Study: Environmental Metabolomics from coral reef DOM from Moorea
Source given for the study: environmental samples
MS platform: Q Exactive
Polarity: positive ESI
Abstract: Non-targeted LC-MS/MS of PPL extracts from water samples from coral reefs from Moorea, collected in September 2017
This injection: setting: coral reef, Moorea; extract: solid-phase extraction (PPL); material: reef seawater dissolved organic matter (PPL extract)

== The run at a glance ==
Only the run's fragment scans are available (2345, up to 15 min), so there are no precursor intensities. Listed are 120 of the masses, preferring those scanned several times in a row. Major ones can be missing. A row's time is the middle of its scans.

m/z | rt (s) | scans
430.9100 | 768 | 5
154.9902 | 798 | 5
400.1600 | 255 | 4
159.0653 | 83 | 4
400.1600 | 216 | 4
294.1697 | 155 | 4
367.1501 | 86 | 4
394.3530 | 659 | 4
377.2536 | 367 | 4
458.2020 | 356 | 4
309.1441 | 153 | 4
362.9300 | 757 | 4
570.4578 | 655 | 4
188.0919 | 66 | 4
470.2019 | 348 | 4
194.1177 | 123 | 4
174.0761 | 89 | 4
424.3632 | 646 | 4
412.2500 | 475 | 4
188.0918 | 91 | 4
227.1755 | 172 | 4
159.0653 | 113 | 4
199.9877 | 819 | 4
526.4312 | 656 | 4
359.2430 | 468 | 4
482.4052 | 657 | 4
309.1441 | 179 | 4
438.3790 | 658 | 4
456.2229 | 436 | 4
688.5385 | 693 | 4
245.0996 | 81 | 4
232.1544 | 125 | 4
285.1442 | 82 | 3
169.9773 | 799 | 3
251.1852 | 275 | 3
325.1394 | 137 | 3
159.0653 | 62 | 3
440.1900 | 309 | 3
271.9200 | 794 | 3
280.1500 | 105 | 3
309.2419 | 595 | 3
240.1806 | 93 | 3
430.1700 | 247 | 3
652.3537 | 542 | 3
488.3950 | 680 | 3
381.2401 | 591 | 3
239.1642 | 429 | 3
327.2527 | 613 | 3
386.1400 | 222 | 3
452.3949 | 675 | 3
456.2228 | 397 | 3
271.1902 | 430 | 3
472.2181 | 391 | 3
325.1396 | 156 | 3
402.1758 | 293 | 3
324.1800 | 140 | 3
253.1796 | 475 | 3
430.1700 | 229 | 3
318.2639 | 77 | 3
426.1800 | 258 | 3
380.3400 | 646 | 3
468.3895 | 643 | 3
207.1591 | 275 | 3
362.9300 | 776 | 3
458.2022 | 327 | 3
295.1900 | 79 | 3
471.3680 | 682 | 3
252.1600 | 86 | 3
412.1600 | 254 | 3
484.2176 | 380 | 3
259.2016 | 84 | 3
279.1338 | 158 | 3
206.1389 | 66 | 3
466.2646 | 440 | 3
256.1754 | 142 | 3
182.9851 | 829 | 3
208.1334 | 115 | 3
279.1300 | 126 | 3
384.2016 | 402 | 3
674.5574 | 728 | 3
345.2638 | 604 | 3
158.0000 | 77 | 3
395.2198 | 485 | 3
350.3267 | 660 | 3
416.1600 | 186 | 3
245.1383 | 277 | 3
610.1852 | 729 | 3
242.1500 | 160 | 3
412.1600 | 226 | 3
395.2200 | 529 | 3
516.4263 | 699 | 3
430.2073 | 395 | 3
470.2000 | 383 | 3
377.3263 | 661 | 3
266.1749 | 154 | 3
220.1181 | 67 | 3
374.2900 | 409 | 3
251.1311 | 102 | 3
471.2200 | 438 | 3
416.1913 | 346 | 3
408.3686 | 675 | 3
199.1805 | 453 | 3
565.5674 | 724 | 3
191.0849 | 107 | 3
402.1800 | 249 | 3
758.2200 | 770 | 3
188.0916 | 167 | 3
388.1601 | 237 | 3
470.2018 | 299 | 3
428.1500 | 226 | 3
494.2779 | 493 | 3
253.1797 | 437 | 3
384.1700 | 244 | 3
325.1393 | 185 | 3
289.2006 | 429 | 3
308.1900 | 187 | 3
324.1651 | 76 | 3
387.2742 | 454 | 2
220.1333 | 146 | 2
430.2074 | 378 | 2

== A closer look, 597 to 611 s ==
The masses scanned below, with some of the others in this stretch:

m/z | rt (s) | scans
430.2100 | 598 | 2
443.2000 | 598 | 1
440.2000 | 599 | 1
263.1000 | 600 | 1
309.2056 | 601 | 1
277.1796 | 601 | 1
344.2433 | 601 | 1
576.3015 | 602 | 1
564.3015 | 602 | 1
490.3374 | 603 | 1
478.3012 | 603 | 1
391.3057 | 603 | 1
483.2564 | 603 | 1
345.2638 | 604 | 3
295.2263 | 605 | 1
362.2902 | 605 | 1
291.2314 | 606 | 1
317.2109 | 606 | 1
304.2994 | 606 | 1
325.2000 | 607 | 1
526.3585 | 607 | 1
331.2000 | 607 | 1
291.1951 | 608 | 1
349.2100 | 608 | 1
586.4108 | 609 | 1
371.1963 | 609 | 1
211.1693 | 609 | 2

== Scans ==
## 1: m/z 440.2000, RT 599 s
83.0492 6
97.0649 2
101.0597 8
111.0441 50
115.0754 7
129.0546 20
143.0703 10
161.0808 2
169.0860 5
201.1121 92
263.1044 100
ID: Fragments with one fitting formula: 143.0703 C7H11O3+, 129.0546 C6H9O3+, 115.0754 C6H11O2+, 111.0441 C6H7O2+, 101.0597 C5H9O2+, 83.0492 C5H7O+.

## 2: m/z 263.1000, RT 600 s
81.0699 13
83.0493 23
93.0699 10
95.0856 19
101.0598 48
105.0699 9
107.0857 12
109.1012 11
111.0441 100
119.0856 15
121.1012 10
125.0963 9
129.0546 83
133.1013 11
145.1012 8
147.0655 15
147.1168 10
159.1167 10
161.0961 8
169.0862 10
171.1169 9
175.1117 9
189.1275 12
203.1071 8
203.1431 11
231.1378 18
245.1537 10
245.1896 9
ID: Fragments with one fitting formula: 169.0862 C9H13O3+, 147.0655 C6H11O4+, 129.0546 C6H9O3+, 125.0963 C8H13O+, 111.0441 C6H7O2+, 109.1012 C8H13+, 107.0857 C8H11+, 105.0699 C8H9+, 101.0598 C5H9O2+, 95.0856 C7H11+, 93.0699 C7H9+, 83.0493 C5H7O+, 81.0699 C6H9+.

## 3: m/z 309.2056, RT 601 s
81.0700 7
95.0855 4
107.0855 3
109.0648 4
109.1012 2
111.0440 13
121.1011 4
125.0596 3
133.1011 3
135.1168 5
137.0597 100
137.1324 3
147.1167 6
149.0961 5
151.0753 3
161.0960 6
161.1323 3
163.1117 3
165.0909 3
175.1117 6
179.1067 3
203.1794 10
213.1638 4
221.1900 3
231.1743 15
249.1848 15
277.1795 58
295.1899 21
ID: Likely formula C18H28O4 ([M+H]+, ion C18H29O4+). Estimated probability 0.80.
Peak assignments: m/z 81.0700 C6H9+; m/z 95.0855 C7H11+; m/z 111.0440 C6H7O2+; m/z 135.1168 C10H15+; m/z 137.0597 C8H9O2+; m/z 147.1167 C11H15+; m/z 149.0961 C10H13O+; m/z 161.0960 C11H13O+; m/z 175.1117 C12H15O+; m/z 203.1794 C15H23+; m/z 213.1638 C16H21+; m/z 231.1743 C16H23O+; m/z 249.1848 C16H25O2+; m/z 277.1795 C17H25O3+; m/z 295.1899 C17H27O4+

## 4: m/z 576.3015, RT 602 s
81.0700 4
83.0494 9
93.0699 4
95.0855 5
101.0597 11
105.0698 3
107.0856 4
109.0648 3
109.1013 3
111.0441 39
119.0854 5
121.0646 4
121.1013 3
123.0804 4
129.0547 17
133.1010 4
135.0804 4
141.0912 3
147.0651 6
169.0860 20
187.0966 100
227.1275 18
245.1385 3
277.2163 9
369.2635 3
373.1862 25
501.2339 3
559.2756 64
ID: Likely formula C27H42O12 ([M+NH4]+, ion C27H46NO12+). Estimated probability 0.90.
Peak assignments: m/z 83.0494 C5H7O+; m/z 95.0855 C7H11+; m/z 101.0597 C5H9O2+; m/z 111.0441 C6H7O2+; m/z 119.0854 C9H11+; m/z 123.0804 C8H11O+; m/z 129.0547 C6H9O3+; m/z 133.1010 C10H13+; m/z 135.0804 C9H11O+; m/z 147.0651 C6H11O4+; m/z 169.0860 C9H13O3+; m/z 187.0966 C9H15O4+; m/z 227.1275 C12H19O4+; m/z 277.2163 C18H29O2+; m/z 373.1862 C18H29O8+; m/z 559.2756 C27H43O12+

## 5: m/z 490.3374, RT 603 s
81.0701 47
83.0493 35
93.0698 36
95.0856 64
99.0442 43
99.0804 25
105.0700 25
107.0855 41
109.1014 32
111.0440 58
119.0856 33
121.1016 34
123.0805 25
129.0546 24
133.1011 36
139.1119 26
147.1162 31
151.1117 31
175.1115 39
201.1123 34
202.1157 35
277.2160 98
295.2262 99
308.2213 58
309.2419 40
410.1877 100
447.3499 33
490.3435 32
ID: Fragments with one fitting formula: 151.1117 C10H15O+, 139.1119 C9H15O+, 133.1011 C10H13+, 129.0546 C6H9O3+, 123.0805 C8H11O+, 121.1016 C9H13+, 119.0856 C9H11+, 111.0440 C6H7O2+, 109.1014 C8H13+, 107.0855 C8H11+, 105.0700 C8H9+, 99.0804 C6H11O+, 99.0442 C5H7O2+, 95.0856 C7H11+, 93.0698 C7H9+, 83.0493 C5H7O+, 81.0701 C6H9+.

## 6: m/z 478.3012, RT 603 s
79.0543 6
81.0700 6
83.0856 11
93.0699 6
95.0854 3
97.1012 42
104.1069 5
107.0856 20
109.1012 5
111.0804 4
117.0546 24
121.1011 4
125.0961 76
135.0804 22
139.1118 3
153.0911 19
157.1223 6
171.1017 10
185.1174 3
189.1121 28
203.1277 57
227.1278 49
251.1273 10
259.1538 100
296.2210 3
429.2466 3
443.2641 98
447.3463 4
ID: Ion formula probably C23H44NO9+.
Peak assignments: m/z 79.0543 C6H7+; m/z 81.0700 C6H9+; m/z 83.0856 C6H11+; m/z 93.0699 C7H9+; m/z 97.1012 C7H13+; m/z 107.0856 C8H11+; m/z 109.1012 C8H13+; m/z 117.0546 C5H9O3+; m/z 125.0961 C8H13O+; m/z 135.0804 C9H11O+; m/z 153.0911 C9H13O2+; m/z 157.1223 C9H17O2+; m/z 171.1017 C9H15O3+; m/z 189.1121 C9H17O4+; m/z 203.1277 C10H19O4+; m/z 227.1278 C12H19O4+; m/z 251.1273 C14H19O4+; m/z 259.1538 C13H23O5+; m/z 443.2641 C23H39O8+

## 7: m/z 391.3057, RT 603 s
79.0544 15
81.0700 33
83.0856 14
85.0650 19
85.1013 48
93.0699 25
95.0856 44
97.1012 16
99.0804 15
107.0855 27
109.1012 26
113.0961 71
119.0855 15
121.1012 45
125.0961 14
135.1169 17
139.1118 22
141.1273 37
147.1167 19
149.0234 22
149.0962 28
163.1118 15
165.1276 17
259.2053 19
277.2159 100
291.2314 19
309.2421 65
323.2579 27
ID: Candidate ion formulas, none certain: C21H43O6+, score 0.88. The first would be C21H42O6 as [M+H]+. Assuming C21H43O6+: assigned ions: 323.2579 C20H35O3+, 309.2421 C19H33O3+, 291.2314 C19H31O2+, 277.2159 C18H29O2+, 259.2053 C18H27O+, 165.1276 C11H17O+, 163.1118 C11H15O+, 149.0962 C10H13O+, 147.1167 C11H15+, 141.1273 C9H17O+, 139.1118 C9H15O+, 135.1169 C10H15+, 125.0961 C8H13O+, 121.1012 C9H13+, 119.0855 C9H11+, 113.0961 C7H13O+, 109.1012 C8H13+, 107.0855 C8H11+, 99.0804 C6H11O+, 97.1012 C7H13+, 95.0856 C7H11+, 93.0699 C7H9+, 85.1013 C6H13+, 85.0650 C5H9O+, 83.0856 C6H11+, 81.0700 C6H9+, 79.0544 C6H7+.

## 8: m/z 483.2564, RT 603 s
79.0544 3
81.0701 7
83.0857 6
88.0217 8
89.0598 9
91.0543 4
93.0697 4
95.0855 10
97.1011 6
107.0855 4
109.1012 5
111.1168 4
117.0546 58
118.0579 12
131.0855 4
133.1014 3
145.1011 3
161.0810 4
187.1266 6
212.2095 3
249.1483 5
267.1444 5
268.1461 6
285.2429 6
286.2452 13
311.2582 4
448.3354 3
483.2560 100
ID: Likely formula C23H40O9 ([M+Na]+, ion C23H40NaO9+). This scan alone may not settle the call. Estimated probability 0.90.
Peak assignments: m/z 79.0544 C6H7+; m/z 81.0701 C6H9+; m/z 83.0857 C6H11+; m/z 89.0598 C4H9O2+; m/z 91.0543 C7H7+; m/z 93.0697 C7H9+; m/z 95.0855 C7H11+; m/z 97.1011 C7H13+; m/z 107.0855 C8H11+; m/z 109.1012 C8H13+; m/z 111.1168 C8H15+; m/z 117.0546 C5H9O3+; m/z 131.0855 C10H11+; m/z 133.1014 C10H13+; m/z 145.1011 C11H13+; m/z 161.0810 C7H13O4+; m/z 249.1483 C15H21O3+; m/z 267.1444 C11H23O7+; m/z 285.2429 C17H33O3+; m/z 311.2582 C19H35O3+; m/z 483.2560 C23H40NaO9+ precursor

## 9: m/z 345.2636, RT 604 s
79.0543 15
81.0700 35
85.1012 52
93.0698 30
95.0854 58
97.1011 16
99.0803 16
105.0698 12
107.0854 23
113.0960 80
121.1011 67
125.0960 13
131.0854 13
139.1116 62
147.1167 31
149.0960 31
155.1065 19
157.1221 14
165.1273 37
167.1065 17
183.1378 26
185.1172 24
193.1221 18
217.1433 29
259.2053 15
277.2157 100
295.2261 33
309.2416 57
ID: A weak lead: FA 18:1;O3 methyl ester, C19H36O5, [M+H]+. Estimated probability 0.54.
Peak assignments: m/z 79.0543 C6H7+; m/z 81.0700 C6H9+; m/z 85.1012 C6H13+; m/z 93.0698 C7H9+; m/z 95.0854 C7H11+; m/z 97.1011 C7H13+; m/z 99.0803 C6H11O+; m/z 105.0698 C8H9+; m/z 107.0854 C8H11+; m/z 113.0960 C7H13O+; m/z 121.1011 C9H13+; m/z 125.0960 C8H13O+; m/z 131.0854 C10H11+; m/z 139.1116 C9H15O+; m/z 147.1167 C11H15+; m/z 149.0960 C10H13O+; m/z 155.1065 C9H15O2+; m/z 157.1221 C9H17O2+; m/z 165.1273 C11H17O+; m/z 167.1065 C10H15O2+; m/z 183.1378 C11H19O2+; m/z 185.1172 C10H17O3+; m/z 217.1433 C11H21O4+; m/z 259.2053 C18H27O+; m/z 277.2157 C18H29O2+; m/z 295.2261 C18H31O3+; m/z 309.2416 C19H33O3+

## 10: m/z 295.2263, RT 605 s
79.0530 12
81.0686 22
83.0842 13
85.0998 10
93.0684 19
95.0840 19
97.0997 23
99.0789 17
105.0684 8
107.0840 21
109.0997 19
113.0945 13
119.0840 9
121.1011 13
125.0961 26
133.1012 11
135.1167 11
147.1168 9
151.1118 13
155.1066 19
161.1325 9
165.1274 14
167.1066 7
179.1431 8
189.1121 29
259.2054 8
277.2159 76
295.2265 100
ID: Ion formula C18H31O3+; adduct and structure open. This scan alone may not settle the call.

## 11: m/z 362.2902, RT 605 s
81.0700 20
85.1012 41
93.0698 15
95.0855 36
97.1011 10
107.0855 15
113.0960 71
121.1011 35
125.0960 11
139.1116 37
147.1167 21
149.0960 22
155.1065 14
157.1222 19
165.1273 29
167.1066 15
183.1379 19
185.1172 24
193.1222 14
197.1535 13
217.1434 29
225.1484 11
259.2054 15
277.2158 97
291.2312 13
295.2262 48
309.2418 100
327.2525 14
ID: Appears at about the same time as scan 9, and together they fit one molecule, C19H36O5, as [M+H]+ there and [M+NH4]+ here. A weak lead: FA 18:1;O3 methyl ester, C19H36O5, [M+NH4]+. Estimated probability 0.56.
Peak assignments: m/z 81.0700 C6H9+; m/z 85.1012 C6H13+; m/z 93.0698 C7H9+; m/z 95.0855 C7H11+; m/z 97.1011 C7H13+; m/z 107.0855 C8H11+; m/z 113.0960 C7H13O+; m/z 121.1011 C9H13+; m/z 125.0960 C8H13O+; m/z 139.1116 C9H15O+; m/z 147.1167 C11H15+; m/z 149.0960 C10H13O+; m/z 155.1065 C9H15O2+; m/z 157.1222 C9H17O2+; m/z 165.1273 C11H17O+; m/z 167.1066 C10H15O2+; m/z 183.1379 C11H19O2+; m/z 185.1172 C10H17O3+; m/z 193.1222 C12H17O2+; m/z 197.1535 C12H21O2+; m/z 217.1434 C11H21O4+; m/z 259.2054 C18H27O+; m/z 277.2158 C18H29O2+; m/z 291.2312 C19H31O2+; m/z 295.2262 C18H31O3+; m/z 309.2418 C19H33O3+; m/z 327.2525 C19H35O4+

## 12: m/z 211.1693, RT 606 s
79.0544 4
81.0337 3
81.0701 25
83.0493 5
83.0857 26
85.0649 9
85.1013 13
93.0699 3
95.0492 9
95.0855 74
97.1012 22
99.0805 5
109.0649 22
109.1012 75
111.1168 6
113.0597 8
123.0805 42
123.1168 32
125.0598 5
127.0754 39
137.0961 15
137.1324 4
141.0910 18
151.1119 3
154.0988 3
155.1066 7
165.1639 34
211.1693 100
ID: Likely formula C13H22O2 ([M+H]+, ion C13H23O2+). Estimated probability 0.99.
Peak assignments: m/z 79.0544 C6H7+; m/z 81.0337 C5H5O+; m/z 81.0701 C6H9+; m/z 83.0493 C5H7O+; m/z 83.0857 C6H11+; m/z 85.0649 C5H9O+; m/z 85.1013 C6H13+; m/z 95.0492 C6H7O+; m/z 95.0855 C7H11+; m/z 97.1012 C7H13+; m/z 99.0805 C6H11O+; m/z 109.0649 C7H9O+; m/z 109.1012 C8H13+; m/z 111.1168 C8H15+; m/z 113.0597 C6H9O2+; m/z 123.0805 C8H11O+; m/z 123.1168 C9H15+; m/z 125.0598 C7H9O2+; m/z 127.0754 C7H11O2+; m/z 137.0961 C9H13O+; m/z 137.1324 C10H17+; m/z 141.0910 C8H13O2+; m/z 151.1119 C10H15O+; m/z 155.1066 C9H15O2+; m/z 165.1639 C12H21+; m/z 211.1693 C13H23O2+ precursor

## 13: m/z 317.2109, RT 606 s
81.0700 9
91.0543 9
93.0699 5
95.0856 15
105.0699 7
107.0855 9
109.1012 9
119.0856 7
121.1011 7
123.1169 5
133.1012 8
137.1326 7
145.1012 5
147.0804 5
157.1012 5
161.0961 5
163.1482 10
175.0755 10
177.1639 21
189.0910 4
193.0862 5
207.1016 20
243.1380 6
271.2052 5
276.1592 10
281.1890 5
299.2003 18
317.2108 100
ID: Ion formula C20H29O3+; adduct and structure open. Estimated probability 1.00.
Peak assignments: m/z 81.0700 C6H9+; m/z 91.0543 C7H7+; m/z 93.0699 C7H9+; m/z 95.0856 C7H11+; m/z 105.0699 C8H9+; m/z 107.0855 C8H11+; m/z 109.1012 C8H13+; m/z 119.0856 C9H11+; m/z 121.1011 C9H13+; m/z 123.1169 C9H15+; m/z 133.1012 C10H13+; m/z 137.1326 C10H17+; m/z 145.1012 C11H13+; m/z 147.0804 C10H11O+; m/z 157.1012 C12H13+; m/z 161.0961 C11H13O+; m/z 163.1482 C12H19+; m/z 175.0755 C11H11O2+; m/z 177.1639 C13H21+; m/z 189.0910 C12H13O2+; m/z 193.0862 C11H13O3+; m/z 207.1016 C12H15O3+; m/z 243.1380 C16H19O2+; m/z 271.2052 C19H27O+; m/z 299.2003 C20H27O2+; m/z 317.2108 C20H29O3+ precursor

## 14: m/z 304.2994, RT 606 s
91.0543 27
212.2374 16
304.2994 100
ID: Benzododecinium, CCCCCCCCCCCC[N+](C)(C)Cc1ccccc1 or a close isomer (C21H38N, [M]+). Estimated probability 0.97. Class: Benzene and substituted derivatives.
Peak assignments: m/z 91.0543 C7H7+; m/z 212.2374 C14H30N+; m/z 304.2994 C21H38N+ precursor

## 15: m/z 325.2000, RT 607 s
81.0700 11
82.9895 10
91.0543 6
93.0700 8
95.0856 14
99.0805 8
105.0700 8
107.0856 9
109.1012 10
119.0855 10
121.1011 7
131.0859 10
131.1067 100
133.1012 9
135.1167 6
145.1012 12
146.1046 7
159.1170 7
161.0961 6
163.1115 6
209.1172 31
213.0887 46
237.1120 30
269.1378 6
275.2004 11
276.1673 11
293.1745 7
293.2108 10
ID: Ion formula probably C18H29O5+. This scan alone may not settle the call. Estimated probability 0.72.
Peak assignments: m/z 81.0700 C6H9+; m/z 91.0543 C7H7+; m/z 93.0700 C7H9+; m/z 95.0856 C7H11+; m/z 99.0805 C6H11O+; m/z 105.0700 C8H9+; m/z 107.0856 C8H11+; m/z 109.1012 C8H13+; m/z 119.0855 C9H11+; m/z 121.1011 C9H13+; m/z 131.0859 C10H11+; m/z 131.1067 C7H15O2+; m/z 133.1012 C10H13+; m/z 135.1167 C10H15+; m/z 145.1012 C11H13+; m/z 159.1170 C12H15+; m/z 161.0961 C11H13O+; m/z 163.1115 C11H15O+; m/z 209.1172 C12H17O3+; m/z 237.1120 C13H17O4+; m/z 269.1378 C14H21O5+; m/z 293.1745 C17H25O4+

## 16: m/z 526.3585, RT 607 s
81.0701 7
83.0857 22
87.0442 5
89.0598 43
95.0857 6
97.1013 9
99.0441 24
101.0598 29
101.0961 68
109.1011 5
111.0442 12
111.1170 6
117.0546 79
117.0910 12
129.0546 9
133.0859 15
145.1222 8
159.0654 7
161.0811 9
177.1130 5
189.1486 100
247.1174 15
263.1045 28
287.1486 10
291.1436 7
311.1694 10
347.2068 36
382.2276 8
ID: Likely formula C25H48O10 ([M+NH4]+, ion C25H52NO10+). Estimated probability 0.96.
Chance of each structure for C25H48O10 [M+NH4]+: bis[2-[2-(2-butoxyethoxy)ethoxy]ethyl] pentanedioate, CCCCOCCOCCOCCOC(=O)CCCC(=O)OCCOCCOCCOCCCC 18%; other 82%
Peak assignments: m/z 81.0701 C6H9+; m/z 83.0857 C6H11+; m/z 87.0442 C4H7O2+; m/z 89.0598 C4H9O2+; m/z 95.0857 C7H11+; m/z 97.1013 C7H13+; m/z 99.0441 C5H7O2+; m/z 101.0598 C5H9O2+; m/z 101.0961 C6H13O+; m/z 109.1011 C8H13+; m/z 111.0442 C6H7O2+; m/z 111.1170 C8H15+; m/z 117.0546 C5H9O3+; m/z 117.0910 C6H13O2+; m/z 129.0546 C6H9O3+; m/z 133.0859 C6H13O3+; m/z 145.1222 C8H17O2+; m/z 159.0654 C7H11O4+; m/z 161.0811 C7H13O4+; m/z 177.1130 C8H17O4+; m/z 189.1486 C10H21O3+; m/z 247.1174 C11H19O6+; m/z 287.1486 C14H23O6+; m/z 311.1694 C13H27O8+

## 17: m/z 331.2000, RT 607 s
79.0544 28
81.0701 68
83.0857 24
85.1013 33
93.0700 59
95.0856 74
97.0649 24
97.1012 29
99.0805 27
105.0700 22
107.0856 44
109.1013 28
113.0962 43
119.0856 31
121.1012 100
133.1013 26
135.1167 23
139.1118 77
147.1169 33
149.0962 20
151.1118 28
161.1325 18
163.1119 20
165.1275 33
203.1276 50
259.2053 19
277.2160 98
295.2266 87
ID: Fragments with one fitting formula: 165.1275 C11H17O+, 163.1119 C11H15O+, 161.1325 C12H17+, 151.1118 C10H15O+, 149.0962 C10H13O+, 147.1169 C11H15+, 139.1118 C9H15O+, 135.1167 C10H15+, 133.1013 C10H13+, 121.1012 C9H13+, 119.0856 C9H11+, 113.0962 C7H13O+, 109.1013 C8H13+, 107.0856 C8H11+, 105.0700 C8H9+, 99.0805 C6H11O+, 97.1012 C7H13+, 97.0649 C6H9O+, 95.0856 C7H11+, 93.0700 C7H9+, 85.1013 C6H13+, 83.0857 C6H11+, 81.0701 C6H9+, 79.0544 C6H7+.

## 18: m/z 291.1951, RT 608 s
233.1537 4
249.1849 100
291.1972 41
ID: Ion formula C18H27O3+; adduct and structure open. Estimated probability 1.00.
Peak assignments: m/z 249.1849 C16H25O2+; m/z 291.1972 C18H27O3+ precursor

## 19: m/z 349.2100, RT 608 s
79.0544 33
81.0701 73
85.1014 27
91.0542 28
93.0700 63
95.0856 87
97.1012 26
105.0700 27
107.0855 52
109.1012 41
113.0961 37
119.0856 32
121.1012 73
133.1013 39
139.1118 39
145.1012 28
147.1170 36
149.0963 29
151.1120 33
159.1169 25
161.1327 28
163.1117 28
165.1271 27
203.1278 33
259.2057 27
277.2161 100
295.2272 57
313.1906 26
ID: Fragments with one fitting formula: 165.1271 C11H17O+, 163.1117 C11H15O+, 161.1327 C12H17+, 151.1120 C10H15O+, 149.0963 C10H13O+, 147.1170 C11H15+, 145.1012 C11H13+, 139.1118 C9H15O+, 133.1013 C10H13+, 121.1012 C9H13+, 119.0856 C9H11+, 113.0961 C7H13O+, 109.1012 C8H13+, 107.0855 C8H11+, 105.0700 C8H9+, 97.1012 C7H13+, 95.0856 C7H11+, 93.0700 C7H9+, 91.0542 C7H7+, 85.1014 C6H13+, 81.0701 C6H9+, 79.0544 C6H7+. Commonly read as 91.0542 (benzyl or tropylium), though other structures fit.

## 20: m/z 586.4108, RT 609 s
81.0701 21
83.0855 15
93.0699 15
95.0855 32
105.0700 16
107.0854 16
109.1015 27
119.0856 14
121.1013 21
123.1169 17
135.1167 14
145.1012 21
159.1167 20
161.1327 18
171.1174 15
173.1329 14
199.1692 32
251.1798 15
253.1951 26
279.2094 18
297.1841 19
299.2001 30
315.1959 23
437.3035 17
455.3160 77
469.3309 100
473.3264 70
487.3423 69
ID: Ion formula probably C35H56NO6+. Estimated probability 0.90.
Peak assignments: m/z 81.0701 C6H9+; m/z 83.0855 C6H11+; m/z 93.0699 C7H9+; m/z 95.0855 C7H11+; m/z 105.0700 C8H9+; m/z 107.0854 C8H11+; m/z 109.1015 C8H13+; m/z 119.0856 C9H11+; m/z 121.1013 C9H13+; m/z 123.1169 C9H15+; m/z 135.1167 C10H15+; m/z 145.1012 C11H13+; m/z 159.1167 C12H15+; m/z 161.1327 C12H17+; m/z 171.1174 C13H15+; m/z 173.1329 C13H17+; m/z 199.1692 C12H23O2+; m/z 251.1798 C19H23+; m/z 253.1951 C19H25+; m/z 297.1841 C20H25O2+; m/z 299.2001 C20H27O2+; m/z 315.1959 C20H27O3+; m/z 437.3035 C29H41O3+; m/z 455.3160 C29H43O4+; m/z 469.3309 C30H45O4+; m/z 473.3264 C29H45O5+; m/z 487.3423 C30H47O5+

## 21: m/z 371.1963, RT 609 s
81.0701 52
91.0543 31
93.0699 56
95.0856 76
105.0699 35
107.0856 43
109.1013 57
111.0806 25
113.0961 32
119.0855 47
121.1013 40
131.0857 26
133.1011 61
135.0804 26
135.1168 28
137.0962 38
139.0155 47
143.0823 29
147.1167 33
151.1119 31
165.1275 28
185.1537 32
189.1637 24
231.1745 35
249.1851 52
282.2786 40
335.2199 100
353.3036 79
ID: Mass differences fit HCl to 335.2199. Fragments with one fitting formula: 165.1275 C11H17O+, 151.1119 C10H15O+, 147.1167 C11H15+, 137.0962 C9H13O+, 135.1168 C10H15+, 135.0804 C9H11O+, 133.1011 C10H13+, 131.0857 C10H11+, 121.1013 C9H13+, 119.0855 C9H11+, 113.0961 C7H13O+, 111.0806 C7H11O+, 109.1013 C8H13+, 107.0856 C8H11+, 105.0699 C8H9+, 95.0856 C7H11+, 93.0699 C7H9+, 91.0543 C7H7+, 81.0701 C6H9+. Commonly read as 91.0543 (benzyl or tropylium), though other structures fit.

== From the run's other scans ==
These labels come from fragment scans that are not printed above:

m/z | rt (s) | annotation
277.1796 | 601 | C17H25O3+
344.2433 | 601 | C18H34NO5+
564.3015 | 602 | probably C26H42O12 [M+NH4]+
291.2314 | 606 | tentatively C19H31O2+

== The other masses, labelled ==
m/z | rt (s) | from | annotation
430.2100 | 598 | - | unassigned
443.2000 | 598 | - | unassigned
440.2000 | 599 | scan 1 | unassigned
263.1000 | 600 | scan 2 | unassigned
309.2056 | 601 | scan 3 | probably C18H28O4 [M+H]+
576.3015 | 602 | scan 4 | probably C27H42O12 [M+NH4]+
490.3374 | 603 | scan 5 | unassigned
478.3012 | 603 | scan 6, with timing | probably [M+NH4]+ of the molecule that gives 483.2564 (C23H40O9)
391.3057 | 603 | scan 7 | unassigned
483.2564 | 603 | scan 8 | probably C23H40O9 [M+Na]+
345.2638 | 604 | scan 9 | tentatively FA 18:1;O3 methyl ester, C19H36O5 [M+H]+
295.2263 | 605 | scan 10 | probably C18H31O3+
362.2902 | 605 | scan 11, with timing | probably [M+NH4]+ of the molecule that gives 345.2638 (tentatively FA 18:1;O3 methyl ester)
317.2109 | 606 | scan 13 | C20H29O3+
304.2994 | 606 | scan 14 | Benzododecinium or an isomer, C21H38N [M]+, usually a lab contaminant
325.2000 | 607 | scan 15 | tentatively C18H29O5+
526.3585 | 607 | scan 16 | probably C25H48O10 [M+NH4]+
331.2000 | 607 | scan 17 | unassigned
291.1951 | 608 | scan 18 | C18H27O3+
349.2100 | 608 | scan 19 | unassigned
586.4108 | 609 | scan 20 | tentatively C35H56NO6+
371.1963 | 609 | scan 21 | unassigned
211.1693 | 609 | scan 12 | probably C13H22O2 [M+H]+

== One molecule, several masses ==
- At 603 s, 2 masses probably come from one molecule, C23H40O9: 483.2564 [M+Na]+ and 478.3012 [M+NH4]+.
- At 604 s, 2 masses probably come from one molecule, tentatively FA 18:1;O3 methyl ester (C19H36O5): 345.2638 [M+H]+ and 362.2902 [M+NH4]+.